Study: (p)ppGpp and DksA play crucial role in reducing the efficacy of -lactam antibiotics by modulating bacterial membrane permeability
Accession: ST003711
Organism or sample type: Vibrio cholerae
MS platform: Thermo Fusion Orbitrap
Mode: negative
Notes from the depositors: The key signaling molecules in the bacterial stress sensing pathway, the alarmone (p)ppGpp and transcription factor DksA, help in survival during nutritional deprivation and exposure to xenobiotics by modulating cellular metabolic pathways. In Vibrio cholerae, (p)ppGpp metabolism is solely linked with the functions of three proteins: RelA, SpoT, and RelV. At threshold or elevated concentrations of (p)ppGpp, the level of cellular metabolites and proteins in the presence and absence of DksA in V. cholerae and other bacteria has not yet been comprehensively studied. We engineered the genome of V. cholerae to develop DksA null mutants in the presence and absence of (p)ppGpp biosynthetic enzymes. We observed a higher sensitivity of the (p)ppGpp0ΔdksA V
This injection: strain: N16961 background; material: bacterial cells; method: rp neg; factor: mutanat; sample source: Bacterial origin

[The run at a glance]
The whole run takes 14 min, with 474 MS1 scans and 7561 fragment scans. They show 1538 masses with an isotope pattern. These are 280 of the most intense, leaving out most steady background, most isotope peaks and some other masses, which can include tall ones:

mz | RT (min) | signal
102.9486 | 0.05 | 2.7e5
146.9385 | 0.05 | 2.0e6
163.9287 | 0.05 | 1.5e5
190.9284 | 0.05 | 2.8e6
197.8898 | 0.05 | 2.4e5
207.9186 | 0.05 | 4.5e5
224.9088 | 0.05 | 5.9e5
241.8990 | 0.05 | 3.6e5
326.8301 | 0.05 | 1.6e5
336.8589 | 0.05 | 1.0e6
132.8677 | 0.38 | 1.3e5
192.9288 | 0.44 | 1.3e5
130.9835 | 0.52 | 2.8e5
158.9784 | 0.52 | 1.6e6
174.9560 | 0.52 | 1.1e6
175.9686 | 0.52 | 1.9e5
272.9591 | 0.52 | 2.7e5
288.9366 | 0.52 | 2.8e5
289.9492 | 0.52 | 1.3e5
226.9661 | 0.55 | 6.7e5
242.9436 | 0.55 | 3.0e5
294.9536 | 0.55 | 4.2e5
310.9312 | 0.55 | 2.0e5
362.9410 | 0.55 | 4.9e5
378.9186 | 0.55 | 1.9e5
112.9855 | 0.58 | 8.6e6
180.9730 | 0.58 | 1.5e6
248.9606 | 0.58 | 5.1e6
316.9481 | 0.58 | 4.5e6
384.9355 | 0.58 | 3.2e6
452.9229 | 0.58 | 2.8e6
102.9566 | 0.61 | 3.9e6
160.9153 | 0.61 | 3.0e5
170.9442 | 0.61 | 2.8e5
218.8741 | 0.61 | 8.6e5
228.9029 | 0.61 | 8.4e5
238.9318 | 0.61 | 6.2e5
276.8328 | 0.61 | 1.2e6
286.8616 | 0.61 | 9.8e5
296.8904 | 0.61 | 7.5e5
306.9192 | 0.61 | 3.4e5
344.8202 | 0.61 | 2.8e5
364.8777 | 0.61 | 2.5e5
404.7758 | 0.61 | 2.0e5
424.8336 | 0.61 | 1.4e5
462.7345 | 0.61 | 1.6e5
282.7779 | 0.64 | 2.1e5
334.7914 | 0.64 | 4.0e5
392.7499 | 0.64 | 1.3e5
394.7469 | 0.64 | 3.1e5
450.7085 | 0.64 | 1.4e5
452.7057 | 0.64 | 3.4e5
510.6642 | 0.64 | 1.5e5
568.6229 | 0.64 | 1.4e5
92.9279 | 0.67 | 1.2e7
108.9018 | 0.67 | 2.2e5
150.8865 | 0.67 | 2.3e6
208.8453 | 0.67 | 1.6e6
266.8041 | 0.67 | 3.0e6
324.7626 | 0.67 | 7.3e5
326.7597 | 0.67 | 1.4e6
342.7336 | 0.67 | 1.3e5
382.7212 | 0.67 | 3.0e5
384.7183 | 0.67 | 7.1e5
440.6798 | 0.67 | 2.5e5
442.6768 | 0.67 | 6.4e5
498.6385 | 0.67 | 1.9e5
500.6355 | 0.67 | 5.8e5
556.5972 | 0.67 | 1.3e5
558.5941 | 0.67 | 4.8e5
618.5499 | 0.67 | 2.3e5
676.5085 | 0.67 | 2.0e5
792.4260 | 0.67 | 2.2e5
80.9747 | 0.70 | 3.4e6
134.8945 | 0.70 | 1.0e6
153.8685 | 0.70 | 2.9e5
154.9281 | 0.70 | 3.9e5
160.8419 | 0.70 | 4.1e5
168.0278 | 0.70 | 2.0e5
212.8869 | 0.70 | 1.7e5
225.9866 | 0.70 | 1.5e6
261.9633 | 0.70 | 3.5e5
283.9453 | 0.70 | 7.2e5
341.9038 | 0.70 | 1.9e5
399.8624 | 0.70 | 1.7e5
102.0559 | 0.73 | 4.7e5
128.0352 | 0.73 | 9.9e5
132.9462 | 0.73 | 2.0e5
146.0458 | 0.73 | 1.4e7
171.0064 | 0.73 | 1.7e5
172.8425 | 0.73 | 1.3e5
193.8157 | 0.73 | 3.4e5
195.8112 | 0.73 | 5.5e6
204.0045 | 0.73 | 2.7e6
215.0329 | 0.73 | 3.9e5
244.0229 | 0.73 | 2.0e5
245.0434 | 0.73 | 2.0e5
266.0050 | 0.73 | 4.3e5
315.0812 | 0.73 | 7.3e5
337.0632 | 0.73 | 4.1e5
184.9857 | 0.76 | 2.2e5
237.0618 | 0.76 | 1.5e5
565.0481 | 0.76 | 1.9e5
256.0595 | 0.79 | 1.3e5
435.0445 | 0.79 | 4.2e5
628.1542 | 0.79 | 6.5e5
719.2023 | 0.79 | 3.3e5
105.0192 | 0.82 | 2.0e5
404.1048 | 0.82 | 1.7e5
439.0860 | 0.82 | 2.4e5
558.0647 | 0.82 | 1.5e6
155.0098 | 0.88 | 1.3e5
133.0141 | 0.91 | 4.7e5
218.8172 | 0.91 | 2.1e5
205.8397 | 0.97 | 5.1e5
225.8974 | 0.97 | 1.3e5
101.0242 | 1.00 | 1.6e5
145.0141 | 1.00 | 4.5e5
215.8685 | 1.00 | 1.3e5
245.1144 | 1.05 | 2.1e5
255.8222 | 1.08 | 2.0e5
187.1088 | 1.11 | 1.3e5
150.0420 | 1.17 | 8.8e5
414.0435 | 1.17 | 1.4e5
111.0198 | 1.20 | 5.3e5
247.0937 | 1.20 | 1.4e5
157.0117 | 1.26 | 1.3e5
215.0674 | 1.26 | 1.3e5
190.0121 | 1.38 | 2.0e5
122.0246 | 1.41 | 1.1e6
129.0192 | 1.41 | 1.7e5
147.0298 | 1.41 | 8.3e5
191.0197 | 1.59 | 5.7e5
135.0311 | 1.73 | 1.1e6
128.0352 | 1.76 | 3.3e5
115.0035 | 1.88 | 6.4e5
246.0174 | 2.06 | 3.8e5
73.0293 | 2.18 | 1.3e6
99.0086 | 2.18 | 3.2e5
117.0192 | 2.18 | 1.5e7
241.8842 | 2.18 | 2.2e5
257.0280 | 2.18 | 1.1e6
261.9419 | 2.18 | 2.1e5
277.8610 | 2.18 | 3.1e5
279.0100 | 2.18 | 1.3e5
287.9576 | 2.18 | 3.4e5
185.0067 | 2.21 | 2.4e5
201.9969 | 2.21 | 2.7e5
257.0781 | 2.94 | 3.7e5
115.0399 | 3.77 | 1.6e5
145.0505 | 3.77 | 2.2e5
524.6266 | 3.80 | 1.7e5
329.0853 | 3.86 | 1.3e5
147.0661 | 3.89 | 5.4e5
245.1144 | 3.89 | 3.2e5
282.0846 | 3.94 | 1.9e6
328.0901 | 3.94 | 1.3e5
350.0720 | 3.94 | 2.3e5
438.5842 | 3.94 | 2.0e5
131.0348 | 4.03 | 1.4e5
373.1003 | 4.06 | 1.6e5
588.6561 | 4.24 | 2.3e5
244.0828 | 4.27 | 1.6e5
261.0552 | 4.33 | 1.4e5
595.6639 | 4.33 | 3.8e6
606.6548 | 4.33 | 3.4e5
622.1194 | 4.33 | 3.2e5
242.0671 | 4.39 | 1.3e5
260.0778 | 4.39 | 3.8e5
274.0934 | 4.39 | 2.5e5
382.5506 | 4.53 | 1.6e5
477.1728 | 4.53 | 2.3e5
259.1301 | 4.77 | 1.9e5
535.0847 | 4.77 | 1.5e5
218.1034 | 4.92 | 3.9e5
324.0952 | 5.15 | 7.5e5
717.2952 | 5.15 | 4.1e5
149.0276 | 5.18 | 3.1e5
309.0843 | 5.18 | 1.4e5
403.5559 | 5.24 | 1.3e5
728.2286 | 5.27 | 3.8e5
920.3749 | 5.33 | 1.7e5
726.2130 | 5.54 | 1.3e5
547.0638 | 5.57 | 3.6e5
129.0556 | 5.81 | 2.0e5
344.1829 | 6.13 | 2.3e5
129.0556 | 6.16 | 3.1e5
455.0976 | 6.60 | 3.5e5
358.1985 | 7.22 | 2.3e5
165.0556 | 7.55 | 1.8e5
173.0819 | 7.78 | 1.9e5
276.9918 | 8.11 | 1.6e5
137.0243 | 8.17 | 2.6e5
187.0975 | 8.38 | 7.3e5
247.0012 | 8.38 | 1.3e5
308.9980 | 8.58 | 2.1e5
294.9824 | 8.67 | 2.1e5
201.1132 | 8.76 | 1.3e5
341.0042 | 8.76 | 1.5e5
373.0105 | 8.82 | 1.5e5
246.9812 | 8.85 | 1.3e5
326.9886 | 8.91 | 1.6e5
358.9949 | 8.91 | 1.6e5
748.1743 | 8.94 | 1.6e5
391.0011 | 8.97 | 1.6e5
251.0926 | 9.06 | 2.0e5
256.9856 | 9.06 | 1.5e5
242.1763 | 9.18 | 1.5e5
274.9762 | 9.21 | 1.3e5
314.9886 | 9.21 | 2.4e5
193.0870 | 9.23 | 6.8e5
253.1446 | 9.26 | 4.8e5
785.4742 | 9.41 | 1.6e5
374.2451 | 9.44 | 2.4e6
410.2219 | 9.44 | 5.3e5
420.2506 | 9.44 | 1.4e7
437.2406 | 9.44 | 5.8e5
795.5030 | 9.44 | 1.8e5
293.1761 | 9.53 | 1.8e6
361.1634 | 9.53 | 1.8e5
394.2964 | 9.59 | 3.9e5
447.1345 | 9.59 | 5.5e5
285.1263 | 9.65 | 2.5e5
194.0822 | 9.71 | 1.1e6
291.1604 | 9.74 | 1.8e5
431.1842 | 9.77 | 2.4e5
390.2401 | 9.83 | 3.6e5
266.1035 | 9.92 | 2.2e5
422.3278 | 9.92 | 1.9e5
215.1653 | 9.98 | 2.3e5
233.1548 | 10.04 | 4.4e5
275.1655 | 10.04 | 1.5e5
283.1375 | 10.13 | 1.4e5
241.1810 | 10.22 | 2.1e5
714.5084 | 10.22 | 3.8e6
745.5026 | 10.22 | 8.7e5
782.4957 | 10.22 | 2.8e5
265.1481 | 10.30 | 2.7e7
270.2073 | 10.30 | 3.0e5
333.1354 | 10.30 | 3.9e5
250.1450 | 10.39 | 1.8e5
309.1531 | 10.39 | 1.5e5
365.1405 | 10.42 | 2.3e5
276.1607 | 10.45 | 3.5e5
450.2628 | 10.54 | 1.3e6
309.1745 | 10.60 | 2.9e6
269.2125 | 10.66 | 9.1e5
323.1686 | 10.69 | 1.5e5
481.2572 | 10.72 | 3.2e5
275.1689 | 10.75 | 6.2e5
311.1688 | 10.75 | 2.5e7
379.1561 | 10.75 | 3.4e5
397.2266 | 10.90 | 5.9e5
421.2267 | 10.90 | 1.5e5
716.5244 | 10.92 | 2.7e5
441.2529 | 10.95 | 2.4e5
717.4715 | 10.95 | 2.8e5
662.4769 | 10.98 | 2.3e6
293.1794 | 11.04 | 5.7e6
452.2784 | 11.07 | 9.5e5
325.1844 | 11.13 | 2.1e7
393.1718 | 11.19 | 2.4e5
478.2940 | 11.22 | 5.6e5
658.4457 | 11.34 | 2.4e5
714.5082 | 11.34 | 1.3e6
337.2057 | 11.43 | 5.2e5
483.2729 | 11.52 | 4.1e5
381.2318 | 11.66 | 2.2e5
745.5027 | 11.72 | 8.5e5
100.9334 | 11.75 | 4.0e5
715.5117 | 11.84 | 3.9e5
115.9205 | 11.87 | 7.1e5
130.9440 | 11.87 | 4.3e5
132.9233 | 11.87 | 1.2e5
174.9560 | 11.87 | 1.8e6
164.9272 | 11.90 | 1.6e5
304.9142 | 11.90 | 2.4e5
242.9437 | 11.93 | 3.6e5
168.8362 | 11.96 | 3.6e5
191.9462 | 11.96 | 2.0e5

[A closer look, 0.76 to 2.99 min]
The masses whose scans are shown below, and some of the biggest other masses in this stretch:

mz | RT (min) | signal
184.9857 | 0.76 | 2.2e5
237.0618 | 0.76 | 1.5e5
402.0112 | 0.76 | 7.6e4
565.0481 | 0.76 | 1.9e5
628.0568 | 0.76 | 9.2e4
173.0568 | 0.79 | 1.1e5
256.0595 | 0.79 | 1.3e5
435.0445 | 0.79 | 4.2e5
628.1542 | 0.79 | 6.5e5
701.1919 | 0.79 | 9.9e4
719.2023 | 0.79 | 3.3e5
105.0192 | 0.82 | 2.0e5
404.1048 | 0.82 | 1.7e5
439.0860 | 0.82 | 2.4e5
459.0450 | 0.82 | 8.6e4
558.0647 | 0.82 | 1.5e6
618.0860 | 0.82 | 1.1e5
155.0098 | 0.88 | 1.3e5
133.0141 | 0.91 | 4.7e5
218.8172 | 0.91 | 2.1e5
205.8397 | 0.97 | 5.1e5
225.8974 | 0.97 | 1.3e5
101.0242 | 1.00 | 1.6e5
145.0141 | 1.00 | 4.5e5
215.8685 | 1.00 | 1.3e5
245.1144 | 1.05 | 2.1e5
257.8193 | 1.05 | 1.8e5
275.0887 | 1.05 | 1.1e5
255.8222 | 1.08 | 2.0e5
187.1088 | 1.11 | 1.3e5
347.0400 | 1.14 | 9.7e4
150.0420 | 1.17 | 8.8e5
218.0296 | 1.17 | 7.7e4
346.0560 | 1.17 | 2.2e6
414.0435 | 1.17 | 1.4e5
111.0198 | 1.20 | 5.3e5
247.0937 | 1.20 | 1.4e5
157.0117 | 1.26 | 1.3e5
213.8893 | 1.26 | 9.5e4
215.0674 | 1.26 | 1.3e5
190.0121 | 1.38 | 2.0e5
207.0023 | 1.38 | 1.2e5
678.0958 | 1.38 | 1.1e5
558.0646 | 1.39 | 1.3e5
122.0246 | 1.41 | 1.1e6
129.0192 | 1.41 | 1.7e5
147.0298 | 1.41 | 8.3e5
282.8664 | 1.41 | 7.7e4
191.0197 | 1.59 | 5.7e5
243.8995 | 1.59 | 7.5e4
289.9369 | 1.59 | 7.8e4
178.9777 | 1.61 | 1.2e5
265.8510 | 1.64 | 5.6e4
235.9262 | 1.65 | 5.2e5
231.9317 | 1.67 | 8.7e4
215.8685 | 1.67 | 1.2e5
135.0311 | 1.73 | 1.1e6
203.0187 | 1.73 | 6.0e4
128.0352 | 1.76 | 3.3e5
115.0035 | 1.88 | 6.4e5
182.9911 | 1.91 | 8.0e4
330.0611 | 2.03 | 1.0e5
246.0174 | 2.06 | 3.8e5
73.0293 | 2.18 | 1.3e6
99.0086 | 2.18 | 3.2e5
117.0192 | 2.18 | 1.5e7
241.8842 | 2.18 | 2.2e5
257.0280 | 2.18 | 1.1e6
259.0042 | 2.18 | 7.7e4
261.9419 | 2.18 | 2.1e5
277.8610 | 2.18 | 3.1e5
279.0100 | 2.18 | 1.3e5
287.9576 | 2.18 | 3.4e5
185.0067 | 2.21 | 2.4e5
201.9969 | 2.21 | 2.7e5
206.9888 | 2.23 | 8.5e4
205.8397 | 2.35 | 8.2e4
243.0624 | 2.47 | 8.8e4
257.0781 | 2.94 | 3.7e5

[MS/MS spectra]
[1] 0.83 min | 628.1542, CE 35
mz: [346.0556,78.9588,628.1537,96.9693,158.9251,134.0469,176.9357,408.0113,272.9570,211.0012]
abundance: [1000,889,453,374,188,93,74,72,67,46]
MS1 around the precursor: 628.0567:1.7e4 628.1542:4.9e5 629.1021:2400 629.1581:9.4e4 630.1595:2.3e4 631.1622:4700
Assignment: Likely formula C19H33N7O13P2 ([M-H]-, ion C19H32N7O13P2-). Likely class: Purine nucleotides.
Fragment ions:
m/z 628.1537 C19H32N7O13P2- (precursor)
m/z 272.9570 C5H7O9P2-
m/z 211.0012 C5H8O7P-
m/z 134.0469 C5H4N5-
m/z 96.9693 H2O4P-
m/z 78.9588 O3P-

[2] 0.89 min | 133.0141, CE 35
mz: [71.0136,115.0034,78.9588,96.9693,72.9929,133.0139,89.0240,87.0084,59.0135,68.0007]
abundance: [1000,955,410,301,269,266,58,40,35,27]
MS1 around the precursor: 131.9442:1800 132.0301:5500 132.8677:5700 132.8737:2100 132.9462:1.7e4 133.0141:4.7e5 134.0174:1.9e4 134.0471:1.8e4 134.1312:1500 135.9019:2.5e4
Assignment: Ion formula C4H5O5-; adduct and structure open.
Fragment ions:
m/z 133.0139 C4H5O5- (precursor)
m/z 115.0034 C4H3O4- loss of H2O
m/z 89.0240 C3H5O3- loss of CO2
m/z 72.9929 C2HO3- loss of C2H4O2
m/z 71.0136 C3H3O2- loss of CH2O3

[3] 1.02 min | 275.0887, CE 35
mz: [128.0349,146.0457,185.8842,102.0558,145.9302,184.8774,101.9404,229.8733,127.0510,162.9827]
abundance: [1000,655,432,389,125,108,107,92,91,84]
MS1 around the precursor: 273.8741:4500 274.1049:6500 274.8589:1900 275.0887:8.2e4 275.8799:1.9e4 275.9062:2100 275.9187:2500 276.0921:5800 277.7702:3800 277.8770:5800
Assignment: Ion formula C10H15N2O7-; adduct and structure open.
Fragment ions:
m/z 146.0457 C5H8NO4-
m/z 128.0349 C5H6NO3-
m/z 127.0510 C5H7N2O2-
m/z 102.0558 C4H8NO2-

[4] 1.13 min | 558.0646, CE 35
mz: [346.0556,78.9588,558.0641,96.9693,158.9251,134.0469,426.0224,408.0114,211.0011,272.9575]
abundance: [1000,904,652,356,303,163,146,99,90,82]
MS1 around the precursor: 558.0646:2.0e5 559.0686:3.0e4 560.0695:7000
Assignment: Level 2: Adenosine 5'-diphosphoribose | C15H23N5O14P2 | [M-H]- | Nc1ncnc2c1ncn2C1OC(COP(=O)(O)OP(=O)(O)OCC2OC(O)C(O)C2O)C(O)C1O Could also be Nc1ncnc2c1ncn2C1OC(COP(=O)(O)OP(=O)(O)OCC(O)C(O)C(O)C=O)C(O)C1O. Class: Purine nucleotides.
Fragment ions:
m/z 558.0641 C15H22N5O14P2- (precursor)
m/z 426.0224 C10H14N5O10P2-
m/z 408.0114 C10H12N5O9P2-
m/z 346.0556 C10H13N5O7P-
m/z 211.0011 C5H8O7P-
m/z 134.0469 C5H4N5-
m/z 96.9693 H2O4P-
m/z 78.9588 O3P-

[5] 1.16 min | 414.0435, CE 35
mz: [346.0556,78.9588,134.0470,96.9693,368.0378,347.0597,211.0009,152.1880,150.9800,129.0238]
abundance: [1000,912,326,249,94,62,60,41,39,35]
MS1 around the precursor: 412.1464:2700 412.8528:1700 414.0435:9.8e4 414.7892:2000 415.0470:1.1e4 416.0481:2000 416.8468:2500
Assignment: Ion formula C11H14N5NaO9P-; adduct and structure open. Likely class: Purine nucleotides. Another ion of the same compound would help confirm this.
Fragment ions:
m/z 368.0378 C10H12N5NaO7P- loss of CH2O2
m/z 346.0556 C10H13N5O7P- loss of CHNaO2
m/z 96.9693 H2O4P-
m/z 78.9588 O3P-

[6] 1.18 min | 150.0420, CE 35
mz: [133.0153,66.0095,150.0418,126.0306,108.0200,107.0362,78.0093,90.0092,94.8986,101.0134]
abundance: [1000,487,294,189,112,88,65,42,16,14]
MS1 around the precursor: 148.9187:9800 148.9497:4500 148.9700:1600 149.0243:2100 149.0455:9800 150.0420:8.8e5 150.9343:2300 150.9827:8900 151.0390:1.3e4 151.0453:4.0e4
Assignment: Level 2: guanine | C5H5N5O | [M-H]- | Nc1nc2nc[nH]c2c(=O)[nH]1 Stereochemistry is not determined. Belongs to Imidazopyrimidines.
Fragment ions:
m/z 150.0418 C5H4N5O- (precursor)
m/z 108.0200 C4H2N3O- loss of CH2N2
m/z 107.0362 C4H3N4- loss of HNCO
m/z 90.0092 C4N3- loss of CH4N2O
m/z 78.0093 C3N3- loss of C2H4N2O

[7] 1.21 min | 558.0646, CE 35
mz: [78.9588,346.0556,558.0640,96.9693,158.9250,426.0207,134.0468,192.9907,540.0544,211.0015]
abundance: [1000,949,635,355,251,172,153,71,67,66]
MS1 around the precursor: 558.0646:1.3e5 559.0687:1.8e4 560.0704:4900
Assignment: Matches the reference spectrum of Adenosine 5'-diphosphoribose. Formula C15H23N5O14P2, ion [M-H]-, structure Nc1ncnc2c1ncn2C1OC(COP(=O)(O)OP(=O)(O)OCC2OC(O)C(O)C2O)C(O)C1O. Ambiguous: Nc1ncnc2c1ncn2C1OC(COP(=O)(O)OP(=O)(O)OCC(O)C(O)C(O)C=O)C(O)C1O fits too.
Fragment ions:
m/z 558.0640 C15H22N5O14P2- (precursor)
m/z 346.0556 C10H13N5O7P-
m/z 192.9907 C5H6O6P-
m/z 134.0468 C5H4N5-
m/z 96.9693 H2O4P-
m/z 78.9588 O3P-

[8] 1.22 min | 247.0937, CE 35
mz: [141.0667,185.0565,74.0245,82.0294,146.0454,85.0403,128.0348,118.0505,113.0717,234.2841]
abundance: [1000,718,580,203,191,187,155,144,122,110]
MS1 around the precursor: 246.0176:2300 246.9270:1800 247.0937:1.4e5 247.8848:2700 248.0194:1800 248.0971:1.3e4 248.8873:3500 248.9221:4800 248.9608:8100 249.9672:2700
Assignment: [M-H]- of C9H16N2O6. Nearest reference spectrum Glu-Thr, C(CC(=O)O)C(N)C(=O)NC(C(=O)O)C(C)O; the fit is partial, so an isomer is as likely.
Fragment ions:
m/z 185.0565 C7H9N2O4- loss of C2H6O2
m/z 146.0454 C5H8NO4-
m/z 141.0667 C6H9N2O2-
m/z 128.0348 C5H6NO3-
m/z 118.0505 C4H8NO3-
m/z 113.0717 C5H9N2O-
m/z 85.0403 C3H5N2O-
m/z 82.0294 C4H4NO-
m/z 74.0245 C2H4NO2-

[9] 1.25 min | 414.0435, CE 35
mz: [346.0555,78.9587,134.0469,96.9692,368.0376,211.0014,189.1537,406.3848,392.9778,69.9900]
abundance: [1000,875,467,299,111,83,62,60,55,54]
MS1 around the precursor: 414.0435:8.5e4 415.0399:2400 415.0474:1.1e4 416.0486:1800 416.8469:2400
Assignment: Ion formula C11H14N5NaO9P-; adduct and structure open. Likely class: Purine nucleotides. Another ion of the same compound would help confirm this.
Fragment ions:
m/z 368.0376 C10H12N5NaO7P- loss of CH2O2
m/z 346.0555 C10H13N5O7P- loss of CHNaO2
m/z 96.9692 H2O4P-
m/z 78.9587 O3P-

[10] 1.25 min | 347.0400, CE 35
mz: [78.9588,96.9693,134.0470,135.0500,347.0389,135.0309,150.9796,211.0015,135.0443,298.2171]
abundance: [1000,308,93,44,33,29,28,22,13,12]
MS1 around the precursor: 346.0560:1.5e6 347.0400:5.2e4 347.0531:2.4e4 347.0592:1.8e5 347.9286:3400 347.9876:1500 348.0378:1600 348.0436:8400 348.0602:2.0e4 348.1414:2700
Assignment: Level 2: Inosine-5'-monophosphate | C10H13N4O8P | [M-H]- | O=c1[nH]cnc2c1ncn2C1OC(COP(=O)(O)O)C(O)C1O No standard was run, so an isomer is possible.
Fragment ions:
m/z 347.0389 C10H12N4O8P- (precursor)
m/z 150.9796 C3H4O5P-
m/z 135.0309 C5H3N4O- (*n1cnc2c(=O)[nH]cnc21)
m/z 96.9693 H2O4P- dihydrogen phosphate
m/z 78.9588 O3P- metaphosphate

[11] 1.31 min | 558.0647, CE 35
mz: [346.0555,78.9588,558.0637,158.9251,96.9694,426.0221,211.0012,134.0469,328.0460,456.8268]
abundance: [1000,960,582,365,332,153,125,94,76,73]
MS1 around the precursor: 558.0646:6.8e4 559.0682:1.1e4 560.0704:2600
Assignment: [M-H]-, C15H23N5O14P2, Nc1ncnc2c1ncn2C1OC(COP(=O)(O)OP(=O)(O)OCC2OC(O)C(O)C2O)C(O)C1O, Adenosine 5'-diphosphoribose [level 2] Ambiguous: Nc1ncnc2c1ncn2C1OC(COP(=O)(O)OP(=O)(O)OCC(O)C(O)C(O)C=O)C(O)C1O fits too.
Fragment ions:
m/z 558.0637 C15H22N5O14P2- (precursor)
m/z 426.0221 C10H14N5O10P2-
m/z 346.0555 C10H13N5O7P-
m/z 328.0460 C8H16N3O7P2-
m/z 211.0012 C5H8O7P-
m/z 134.0469 C5H4N5-
m/z 96.9694 H2O4P-
m/z 78.9588 O3P-

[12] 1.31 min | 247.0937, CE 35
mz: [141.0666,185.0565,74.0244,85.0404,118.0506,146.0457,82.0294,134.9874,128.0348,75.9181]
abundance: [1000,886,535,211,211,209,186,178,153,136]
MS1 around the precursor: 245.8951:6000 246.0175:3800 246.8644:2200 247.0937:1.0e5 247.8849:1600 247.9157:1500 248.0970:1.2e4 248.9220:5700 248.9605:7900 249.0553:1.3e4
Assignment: [M-H]- of C9H16N2O6. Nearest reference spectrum Glu-Thr, CC(O)C(NC(=O)C(N)CCC(=O)O)C(=O)O; the fit is partial, so an isomer is as likely.
Fragment ions:
m/z 185.0565 C7H9N2O4- loss of C2H6O2
m/z 146.0457 C5H8NO4-
m/z 141.0666 C6H9N2O2-
m/z 128.0348 C5H6NO3-
m/z 118.0506 C4H8NO3-
m/z 85.0404 C3H5N2O-
m/z 82.0294 C4H4NO-
m/z 74.0244 C2H4NO2-

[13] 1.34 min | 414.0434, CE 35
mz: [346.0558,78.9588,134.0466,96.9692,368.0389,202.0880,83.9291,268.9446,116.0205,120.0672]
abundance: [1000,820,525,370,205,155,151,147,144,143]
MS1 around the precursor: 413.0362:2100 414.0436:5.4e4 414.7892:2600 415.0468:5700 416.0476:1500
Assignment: Ion formula C11H14N5NaO9P-; adduct and structure open. Another ion of the same compound would help confirm this.
Fragment ions:
m/z 346.0558 C10H13N5O7P- loss of CHNaO2
m/z 120.0672 C4H10NO3-
m/z 96.9692 H2O4P-
m/z 78.9588 O3P-

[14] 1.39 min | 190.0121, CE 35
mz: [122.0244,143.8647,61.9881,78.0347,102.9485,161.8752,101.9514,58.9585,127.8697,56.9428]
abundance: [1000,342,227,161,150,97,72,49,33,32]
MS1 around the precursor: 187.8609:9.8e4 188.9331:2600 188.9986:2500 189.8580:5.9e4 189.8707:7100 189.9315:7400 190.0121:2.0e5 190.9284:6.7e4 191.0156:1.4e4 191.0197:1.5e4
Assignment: Ion formula C7H5NNaO4-; adduct and structure open. Another ion of the same compound would help confirm this.
Fragment ions:
m/z 122.0244 C6H4NO2- loss of CHNaO2
m/z 78.0347 C5H4N-

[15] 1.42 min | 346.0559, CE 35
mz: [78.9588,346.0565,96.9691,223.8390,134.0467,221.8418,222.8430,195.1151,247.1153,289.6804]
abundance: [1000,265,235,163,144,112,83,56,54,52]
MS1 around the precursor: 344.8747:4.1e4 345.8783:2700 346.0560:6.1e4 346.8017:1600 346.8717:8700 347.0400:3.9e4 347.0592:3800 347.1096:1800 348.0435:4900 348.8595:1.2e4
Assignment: [M-H]- of C10H14N5O7P; a weak lead is adenosine 5'-monophosphate, Nc1ncnc2c1ncn2C1OC(COP(=O)(O)O)C(O)C1O or something close to it. A better scan would help confirm this.
Possible structures for C10H14N5O7P [M-H]- (probability):
adenosine 5'-monophosphate, Nc1ncnc2c1ncn2C1OC(COP(=O)(O)O)C(O)C1O, p=0.38
2'-Adenylic acid, Nc1ncnc2c1ncn2C1OC(CO)C(O)C1OP(=O)(O)O, p=0.06
2'-Deoxyguanosine 5'-monophosphate, Nc1nc(O)c2ncn(C3CC(O)C(COP(=O)(O)O)O3)c2n1, p=0.05
not listed, p=0.51
Fragment ions:
m/z 346.0565 C10H13N5O7P- (precursor)
m/z 134.0467 C5H4N5-
m/z 96.9691 H2O4P-
m/z 78.9588 O3P-

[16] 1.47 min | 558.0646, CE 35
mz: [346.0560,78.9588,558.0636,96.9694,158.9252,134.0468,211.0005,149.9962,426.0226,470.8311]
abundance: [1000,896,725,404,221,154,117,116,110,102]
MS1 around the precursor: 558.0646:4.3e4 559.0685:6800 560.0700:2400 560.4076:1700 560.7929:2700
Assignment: Neutral formula C15H23N5O14P2 ([M-H]-); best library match Adenosine 5'-diphosphoribose, SMILES Nc1ncnc2c1ncn2C1OC(COP(=O)(O)OP(=O)(O)OCC2OC(O)C(O)C2O)C(O)C1O. Ambiguous: Nc1ncnc2c1ncn2C1OC(COP(=O)(O)OP(=O)(O)OCC(O)C(O)C(O)C=O)C(O)C1O fits too. (Nucleosides, nucleotides, and analogues > Purine nucleotides).
Fragment ions:
m/z 558.0636 C15H22N5O14P2- (precursor)
m/z 346.0560 C10H13N5O7P-
m/z 211.0005 C5H8O7P-
m/z 134.0468 C5H4N5-
m/z 96.9694 H2O4P-
m/z 78.9588 O3P-

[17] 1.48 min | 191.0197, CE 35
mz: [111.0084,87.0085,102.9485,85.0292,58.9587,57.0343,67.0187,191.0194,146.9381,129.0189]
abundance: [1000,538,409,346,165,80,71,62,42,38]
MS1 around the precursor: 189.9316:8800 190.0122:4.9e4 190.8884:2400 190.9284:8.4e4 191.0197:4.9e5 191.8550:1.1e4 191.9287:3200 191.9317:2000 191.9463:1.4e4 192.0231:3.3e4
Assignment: [M-H]-, C6H8O7, O=C(O)CC(O)(CC(=O)O)C(=O)O, Citric acid [level 2]. Compound class: Organic acids and derivatives / Carboxylic acids and derivatives.
Fragment ions:
m/z 191.0194 C6H7O7- (precursor)
m/z 129.0189 C5H5O4- loss of CH2O3
m/z 111.0084 C5H3O3- loss of CH4O4
m/z 87.0085 C3H3O3-
m/z 85.0292 C4H5O2-
m/z 67.0187 C4H3O-
m/z 57.0343 C3H5O-

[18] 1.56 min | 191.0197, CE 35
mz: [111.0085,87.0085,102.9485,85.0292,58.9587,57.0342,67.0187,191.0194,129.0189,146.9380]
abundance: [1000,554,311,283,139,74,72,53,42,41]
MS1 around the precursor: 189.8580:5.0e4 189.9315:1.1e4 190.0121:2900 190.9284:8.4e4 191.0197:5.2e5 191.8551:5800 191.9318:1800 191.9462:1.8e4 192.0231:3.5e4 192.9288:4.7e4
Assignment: Putatively Citric acid (C6H8O7, [M-H]-): OC(CC(=O)O)(CC(=O)O)C(=O)O.
Fragment ions:
m/z 191.0194 C6H7O7- (precursor)
m/z 129.0189 C5H5O4- loss of CH2O3
m/z 111.0085 C5H3O3- loss of CH4O4
m/z 87.0085 C3H3O3-
m/z 85.0292 C4H5O2-
m/z 67.0187 C4H3O-
m/z 57.0342 C3H5O-

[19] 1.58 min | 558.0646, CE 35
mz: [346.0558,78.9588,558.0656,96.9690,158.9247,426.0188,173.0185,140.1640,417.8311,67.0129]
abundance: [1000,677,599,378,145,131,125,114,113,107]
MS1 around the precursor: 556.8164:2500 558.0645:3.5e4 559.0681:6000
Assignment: Likely formula C15H23N5O14P2 ([M-H]-, ion C15H22N5O14P2-).
Possible structures for C15H23N5O14P2 [M-H]- (probability):
1-(5-phospho-ribosyl)-5'-AMP, N=c1c2ncn(C3OC(COP(=O)(O)O)C(O)C3O)c2ncn1C1OC(COP(=O)(O)O)C(O)C1O, p=0.12
Adenosine 5'-diphosphoribose, Nc1ncnc2c1ncn2C1OC(COP(=O)(O)OP(=O)(O)OCC2OC(O)C(O)C2O)C(O)C1O, p=0.05
2'-(5-phosphoribosyl)-5'-AMP, Nc1ncnc2c1ncn2C1OC(COP(=O)(O)O)C(O)C1OC1OC(COP(=O)(O)O)C(O)C1O, p=0.03
Nc1ncnc2c1ncn2C1OC(COP(=O)(OCC2OC(O)C(O)C2O)OP(=O)(O)O)C(O)C1O, p=0.03
not listed, p=0.77
Fragment ions:
m/z 558.0656 C15H22N5O14P2- (precursor)
m/z 346.0558 C10H13N5O7P-
m/z 96.9690 H2O4P-
m/z 78.9588 O3P-

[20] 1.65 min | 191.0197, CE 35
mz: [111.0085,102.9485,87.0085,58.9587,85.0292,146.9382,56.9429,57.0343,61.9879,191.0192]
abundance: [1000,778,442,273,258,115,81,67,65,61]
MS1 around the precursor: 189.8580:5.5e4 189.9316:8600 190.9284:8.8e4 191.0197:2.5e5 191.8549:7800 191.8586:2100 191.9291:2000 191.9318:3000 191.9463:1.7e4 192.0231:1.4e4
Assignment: C6H8O7, seen as [M-H]-; assigned to Citric acid, O=C(O)CC(O)(CC(=O)O)C(=O)O. Likely class: Carboxylic acids and derivatives.
Possible structures for C6H8O7 [M-H]- (probability):
Citric acid, O=C(O)CC(O)(CC(=O)O)C(=O)O, p=0.95
not listed, p=0.05
Fragment ions:
m/z 191.0192 C6H7O7- (precursor)
m/z 111.0085 C5H3O3- loss of CH4O4
m/z 87.0085 C3H3O3-
m/z 85.0292 C4H5O2-
m/z 57.0343 C3H5O-

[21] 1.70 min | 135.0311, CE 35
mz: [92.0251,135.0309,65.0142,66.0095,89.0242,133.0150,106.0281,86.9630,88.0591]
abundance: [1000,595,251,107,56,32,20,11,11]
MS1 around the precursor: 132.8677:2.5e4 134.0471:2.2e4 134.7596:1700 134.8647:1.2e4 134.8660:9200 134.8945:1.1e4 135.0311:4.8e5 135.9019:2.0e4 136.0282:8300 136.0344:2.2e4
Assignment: Ion formula C5H3N4O-; adduct and structure open. Likely class: Imidazopyrimidines.
Fragment ions:
m/z 135.0309 C5H3N4O- (precursor)
m/z 92.0251 C4H2N3- loss of HNCO
m/z 65.0142 C3HN2- loss of C2H2N2O

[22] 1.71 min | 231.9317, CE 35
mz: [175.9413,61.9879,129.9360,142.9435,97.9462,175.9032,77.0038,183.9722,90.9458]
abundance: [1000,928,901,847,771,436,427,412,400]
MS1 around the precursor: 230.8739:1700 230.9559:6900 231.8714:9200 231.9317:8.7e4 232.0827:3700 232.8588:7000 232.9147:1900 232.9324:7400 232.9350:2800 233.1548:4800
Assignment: Reads as inorganic or metal-containing ion.

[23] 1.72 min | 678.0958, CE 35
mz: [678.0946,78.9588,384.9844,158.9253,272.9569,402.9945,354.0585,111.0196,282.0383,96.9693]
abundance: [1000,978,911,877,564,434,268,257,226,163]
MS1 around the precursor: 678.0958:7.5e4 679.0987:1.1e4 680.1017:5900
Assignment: Likely formula C20H31N3O19P2 ([M-H]-, ion C20H30N3O19P2-). Likely class: Pyrimidine nucleotides.
Possible structures for C20H31N3O19P2 [M-H]- (probability):
UDP-N-acetylmuramic acid, CC(=O)NC1C(OP(=O)(O)OP(=O)(O)OCC2OC(n3ccc(=O)[nH]c3=O)C(O)C2O)OC(CO)C(O)C1OC(C)C(=O)O, p=0.51
CC(=O)NC1C(OP(=O)(O)OP(=O)(O)OCC2OC(n3ccc(=O)[nH]c3=O)C(O)C2O)OC(CO)C(O)C1OC(=O)CCO, p=0.07
not listed, p=0.42
Fragment ions:
m/z 678.0946 C20H30N3O19P2- (precursor)
m/z 282.0383 C8H13NO8P-
m/z 272.9569 C5H7O9P2-
m/z 111.0196 C4H3N2O2-
m/z 96.9693 H2O4P-
m/z 78.9588 O3P-

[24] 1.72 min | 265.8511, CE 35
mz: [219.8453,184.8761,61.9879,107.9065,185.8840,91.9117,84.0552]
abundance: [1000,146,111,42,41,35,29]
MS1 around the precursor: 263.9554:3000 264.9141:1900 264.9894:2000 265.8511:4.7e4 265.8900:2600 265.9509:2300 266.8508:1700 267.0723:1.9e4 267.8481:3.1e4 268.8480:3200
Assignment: Reads as inorganic or metal-containing ion.

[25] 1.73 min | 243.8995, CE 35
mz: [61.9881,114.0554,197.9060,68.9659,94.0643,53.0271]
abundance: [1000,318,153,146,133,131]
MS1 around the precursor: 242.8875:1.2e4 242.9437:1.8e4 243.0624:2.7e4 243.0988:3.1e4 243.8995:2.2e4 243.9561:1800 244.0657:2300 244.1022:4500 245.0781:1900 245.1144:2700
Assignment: Reads as inorganic or metal-containing ion. A better scan would help confirm this.

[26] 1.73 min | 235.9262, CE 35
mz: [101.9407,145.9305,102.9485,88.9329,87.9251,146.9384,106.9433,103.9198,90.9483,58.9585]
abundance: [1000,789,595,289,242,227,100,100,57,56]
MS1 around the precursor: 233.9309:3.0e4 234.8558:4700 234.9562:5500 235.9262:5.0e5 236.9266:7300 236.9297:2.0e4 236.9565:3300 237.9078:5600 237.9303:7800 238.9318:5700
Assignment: Reads as inorganic or metal-containing ion.

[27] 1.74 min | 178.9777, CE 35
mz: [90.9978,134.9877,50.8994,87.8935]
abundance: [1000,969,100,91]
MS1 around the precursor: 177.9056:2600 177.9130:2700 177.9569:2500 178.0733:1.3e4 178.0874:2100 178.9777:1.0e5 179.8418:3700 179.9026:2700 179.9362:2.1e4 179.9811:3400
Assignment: Reads as inorganic or metal-containing ion.

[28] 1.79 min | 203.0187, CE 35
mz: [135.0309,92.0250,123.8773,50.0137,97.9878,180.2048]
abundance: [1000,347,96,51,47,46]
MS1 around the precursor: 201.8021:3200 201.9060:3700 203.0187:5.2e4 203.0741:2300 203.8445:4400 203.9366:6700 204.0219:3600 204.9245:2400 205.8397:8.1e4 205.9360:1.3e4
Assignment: Likely formula C5H4N4O ([M-H+HCOONa]-, ion C6H4N4NaO3-). Likely class: Imidazopyrimidines. Another ion of the same compound would help confirm this.
Fragment ions:
m/z 135.0309 C5H3N4O- loss of CHNaO2
m/z 97.9878 C3NO3-
m/z 92.0250 C4H2N3-

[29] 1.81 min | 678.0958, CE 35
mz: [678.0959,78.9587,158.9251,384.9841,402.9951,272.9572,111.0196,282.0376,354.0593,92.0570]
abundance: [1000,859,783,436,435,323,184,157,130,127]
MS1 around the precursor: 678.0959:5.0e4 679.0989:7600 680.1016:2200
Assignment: Likely formula C20H31N3O19P2 ([M-H]-, ion C20H30N3O19P2-).
Possible structures for C20H31N3O19P2 [M-H]- (probability):
UDP-N-acetylmuramic acid, CC(=O)NC1C(OP(=O)(O)OP(=O)(O)OCC2OC(n3ccc(=O)[nH]c3=O)C(O)C2O)OC(CO)C(O)C1OC(C)C(=O)O, p=0.51
CC(=O)NC1C(OP(=O)(O)OP(=O)(O)OCC2OC(n3ccc(=O)[nH]c3=O)C(O)C2O)OC(CO)C(O)C1OC(=O)CCO, p=0.07
not listed, p=0.42
Fragment ions:
m/z 678.0959 C20H30N3O19P2- (precursor)
m/z 354.0593 C11H17NO10P-
m/z 282.0376 C8H13NO8P-
m/z 111.0196 C4H3N2O2-
m/z 78.9587 O3P-

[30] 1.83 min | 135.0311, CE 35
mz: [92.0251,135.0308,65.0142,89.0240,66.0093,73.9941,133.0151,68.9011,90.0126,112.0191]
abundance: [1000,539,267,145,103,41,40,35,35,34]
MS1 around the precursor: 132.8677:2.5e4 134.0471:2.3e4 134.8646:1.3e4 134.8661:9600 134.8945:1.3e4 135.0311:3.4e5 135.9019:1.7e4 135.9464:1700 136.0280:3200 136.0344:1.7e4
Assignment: Elutes with scan 28, and the two masses fit one molecule, C5H4N4O, as [M-H+HCOONa]- there and [M-H]- here. So this ion is probably C5H3N4O-.
Fragment ions:
m/z 135.0308 C5H3N4O- (precursor)
m/z 92.0251 C4H2N3- loss of HNCO
m/z 65.0142 C3HN2- loss of C2H2N2O

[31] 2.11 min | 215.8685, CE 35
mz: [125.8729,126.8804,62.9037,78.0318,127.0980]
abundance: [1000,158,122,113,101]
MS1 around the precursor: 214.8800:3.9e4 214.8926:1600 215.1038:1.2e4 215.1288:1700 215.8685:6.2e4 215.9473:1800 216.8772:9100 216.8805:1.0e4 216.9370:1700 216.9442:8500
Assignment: Reads as inorganic or metal-containing ion.

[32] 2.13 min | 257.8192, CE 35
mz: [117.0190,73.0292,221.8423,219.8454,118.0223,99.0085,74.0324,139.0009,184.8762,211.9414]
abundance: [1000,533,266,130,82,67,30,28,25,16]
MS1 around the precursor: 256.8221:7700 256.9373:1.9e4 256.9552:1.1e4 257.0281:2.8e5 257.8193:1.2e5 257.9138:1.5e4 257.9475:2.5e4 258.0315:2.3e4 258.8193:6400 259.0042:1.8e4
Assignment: Reads as inorganic or metal-containing ion. A better scan would help confirm this.

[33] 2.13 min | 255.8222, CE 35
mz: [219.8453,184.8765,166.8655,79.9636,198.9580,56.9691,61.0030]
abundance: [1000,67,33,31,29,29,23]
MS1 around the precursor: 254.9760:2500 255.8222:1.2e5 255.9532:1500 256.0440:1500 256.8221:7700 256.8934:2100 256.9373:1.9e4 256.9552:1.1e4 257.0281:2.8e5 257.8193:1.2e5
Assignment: Reads as inorganic or metal-containing ion. A better scan would help confirm this.

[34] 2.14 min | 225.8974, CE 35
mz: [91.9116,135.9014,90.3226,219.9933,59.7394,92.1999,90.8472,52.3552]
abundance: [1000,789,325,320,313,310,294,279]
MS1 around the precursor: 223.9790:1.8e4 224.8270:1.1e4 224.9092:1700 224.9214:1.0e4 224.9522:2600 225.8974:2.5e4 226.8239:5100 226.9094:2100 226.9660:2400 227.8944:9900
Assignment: Reads as inorganic or metal-containing ion. A better scan would help confirm this.

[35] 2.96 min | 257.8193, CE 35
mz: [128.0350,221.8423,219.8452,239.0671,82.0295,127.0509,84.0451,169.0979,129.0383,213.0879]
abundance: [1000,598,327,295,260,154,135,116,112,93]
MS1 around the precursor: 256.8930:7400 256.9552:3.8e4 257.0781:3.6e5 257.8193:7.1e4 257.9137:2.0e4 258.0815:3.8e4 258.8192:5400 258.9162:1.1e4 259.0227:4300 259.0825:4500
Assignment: Reads as inorganic or metal-containing ion. A better scan would help confirm this. The spectrum may be mixed.

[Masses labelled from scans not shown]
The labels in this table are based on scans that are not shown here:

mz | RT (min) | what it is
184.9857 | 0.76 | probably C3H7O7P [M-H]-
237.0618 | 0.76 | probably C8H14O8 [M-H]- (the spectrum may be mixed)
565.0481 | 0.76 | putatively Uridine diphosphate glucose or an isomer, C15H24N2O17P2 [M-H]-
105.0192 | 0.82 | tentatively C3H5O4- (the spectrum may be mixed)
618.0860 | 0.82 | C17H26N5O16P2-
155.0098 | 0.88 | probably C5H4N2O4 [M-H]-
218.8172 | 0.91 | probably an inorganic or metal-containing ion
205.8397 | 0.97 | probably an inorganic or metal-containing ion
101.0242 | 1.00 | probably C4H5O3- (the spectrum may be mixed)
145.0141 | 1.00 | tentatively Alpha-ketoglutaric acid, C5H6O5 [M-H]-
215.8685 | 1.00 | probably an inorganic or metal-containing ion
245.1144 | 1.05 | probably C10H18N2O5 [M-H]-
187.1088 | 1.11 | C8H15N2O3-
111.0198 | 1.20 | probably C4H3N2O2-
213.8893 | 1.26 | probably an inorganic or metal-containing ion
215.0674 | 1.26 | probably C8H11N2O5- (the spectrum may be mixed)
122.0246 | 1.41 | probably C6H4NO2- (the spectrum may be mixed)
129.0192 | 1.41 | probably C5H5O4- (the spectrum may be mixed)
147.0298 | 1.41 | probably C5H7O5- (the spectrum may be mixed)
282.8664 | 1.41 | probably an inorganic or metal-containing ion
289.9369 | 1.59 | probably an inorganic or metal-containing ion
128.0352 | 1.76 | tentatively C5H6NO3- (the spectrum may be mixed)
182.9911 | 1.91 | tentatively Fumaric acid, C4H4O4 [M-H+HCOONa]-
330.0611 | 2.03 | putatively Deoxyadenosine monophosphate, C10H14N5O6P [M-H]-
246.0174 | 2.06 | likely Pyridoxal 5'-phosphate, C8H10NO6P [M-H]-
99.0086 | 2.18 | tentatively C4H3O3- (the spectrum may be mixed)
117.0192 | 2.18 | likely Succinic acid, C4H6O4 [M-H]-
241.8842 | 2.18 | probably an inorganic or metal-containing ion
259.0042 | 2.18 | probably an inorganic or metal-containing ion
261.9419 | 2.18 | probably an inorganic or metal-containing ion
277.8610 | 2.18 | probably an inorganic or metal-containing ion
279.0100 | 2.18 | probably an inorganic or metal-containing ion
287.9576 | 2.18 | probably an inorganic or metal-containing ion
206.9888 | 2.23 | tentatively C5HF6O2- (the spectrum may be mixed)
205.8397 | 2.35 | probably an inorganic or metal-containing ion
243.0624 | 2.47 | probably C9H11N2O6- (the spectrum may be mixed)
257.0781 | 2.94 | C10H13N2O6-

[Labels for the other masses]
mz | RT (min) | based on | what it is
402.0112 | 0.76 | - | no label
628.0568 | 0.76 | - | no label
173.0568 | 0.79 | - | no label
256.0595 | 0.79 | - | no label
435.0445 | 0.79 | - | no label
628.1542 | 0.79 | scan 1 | probably C19H33N7O13P2 [M-H]-
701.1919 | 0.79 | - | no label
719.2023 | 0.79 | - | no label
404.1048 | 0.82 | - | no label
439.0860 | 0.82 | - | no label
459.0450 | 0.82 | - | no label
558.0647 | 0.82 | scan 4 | putatively Adenosine 5'-diphosphoribose or an isomer, C15H23N5O14P2 [M-H]-
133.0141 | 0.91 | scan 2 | C4H5O5-
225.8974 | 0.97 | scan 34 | probably an inorganic or metal-containing ion
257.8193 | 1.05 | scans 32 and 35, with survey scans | probably an isotope peak of 255.8222
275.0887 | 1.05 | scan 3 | C10H15N2O7-
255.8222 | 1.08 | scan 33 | probably an inorganic or metal-containing ion
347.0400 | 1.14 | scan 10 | putatively Inosine-5'-monophosphate, C10H13N4O8P [M-H]-
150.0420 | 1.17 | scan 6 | putatively guanine, C5H5N5O [M-H]-
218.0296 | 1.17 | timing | probably [M-H+HCOONa]- of the molecule that gives 150.0420 (putatively guanine)
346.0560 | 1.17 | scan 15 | tentatively adenosine 5'-monophosphate or an isomer, C10H14N5O7P [M-H]-
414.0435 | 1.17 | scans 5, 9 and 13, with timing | probably [M-H+HCOONa]- of the molecule that gives 346.0560 (tentatively adenosine 5'-monophosphate or an isomer)
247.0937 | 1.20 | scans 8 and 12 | tentatively Glu-Thr or an isomer, C9H16N2O6 [M-H]-
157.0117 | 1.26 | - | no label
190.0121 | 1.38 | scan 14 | probably C7H5NNaO4-
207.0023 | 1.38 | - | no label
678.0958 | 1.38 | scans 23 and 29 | probably C20H31N3O19P2 [M-H]-
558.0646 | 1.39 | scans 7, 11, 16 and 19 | putatively Adenosine 5'-diphosphoribose or an isomer, C15H23N5O14P2 [M-H]-
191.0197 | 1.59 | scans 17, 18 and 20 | putatively Citric acid, C6H8O7 [M-H]-
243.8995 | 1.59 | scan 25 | probably an inorganic or metal-containing ion
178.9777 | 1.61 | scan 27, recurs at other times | probably an inorganic or metal-containing ion (perhaps background, or a peak's tail)
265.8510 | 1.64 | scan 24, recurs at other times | probably an inorganic or metal-containing ion (perhaps background, or a peak's tail)
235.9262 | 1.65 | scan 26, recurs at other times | probably an inorganic or metal-containing ion (perhaps background, or a peak's tail)
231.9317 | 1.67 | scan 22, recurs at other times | probably an inorganic or metal-containing ion (perhaps background, or a peak's tail)
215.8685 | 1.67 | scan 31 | probably an inorganic or metal-containing ion
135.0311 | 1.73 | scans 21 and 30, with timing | probably [M-H]- of the molecule that gives 203.0187 (C5H4N4O)
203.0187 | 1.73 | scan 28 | probably C5H4N4O [M-H+HCOONa]-
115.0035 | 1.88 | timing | probably [M-H]- of the molecule that gives 182.9911 (tentatively Fumaric acid)
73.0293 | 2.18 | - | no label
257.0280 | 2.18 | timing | probably [2M+Na-2H]- of the molecule that gives 117.0192 (likely Succinic acid)
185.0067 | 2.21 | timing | probably [M-H+HCOONa]- of the molecule that gives 117.0192 (likely Succinic acid)
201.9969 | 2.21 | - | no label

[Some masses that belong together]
- At 1.17 min, 2 masses probably come from one molecule, putatively guanine (C5H5N5O): 150.0420 [M-H]- and 218.0296 [M-H+HCOONa]-.
- At 1.17 min, 2 masses probably come from one molecule, tentatively adenosine 5'-monophosphate or an isomer (C10H14N5O7P): 346.0560 [M-H]- and 414.0435 [M-H+HCOONa]-.
- At 1.73 min, 2 masses probably come from one molecule, C5H4N4O: 203.0187 [M-H+HCOONa]- and 135.0311 [M-H]-.
- At 1.91 min, 2 masses probably come from one molecule, tentatively Fumaric acid (C4H4O4): 182.9911 [M-H+HCOONa]- and 115.0035 [M-H]-.
- At 2.18 min, 3 masses probably come from one molecule, likely Succinic acid (C4H6O4): 117.0192 [M-H]-, 185.0067 [M-H+HCOONa]- and 257.0280 [2M+Na-2H]-.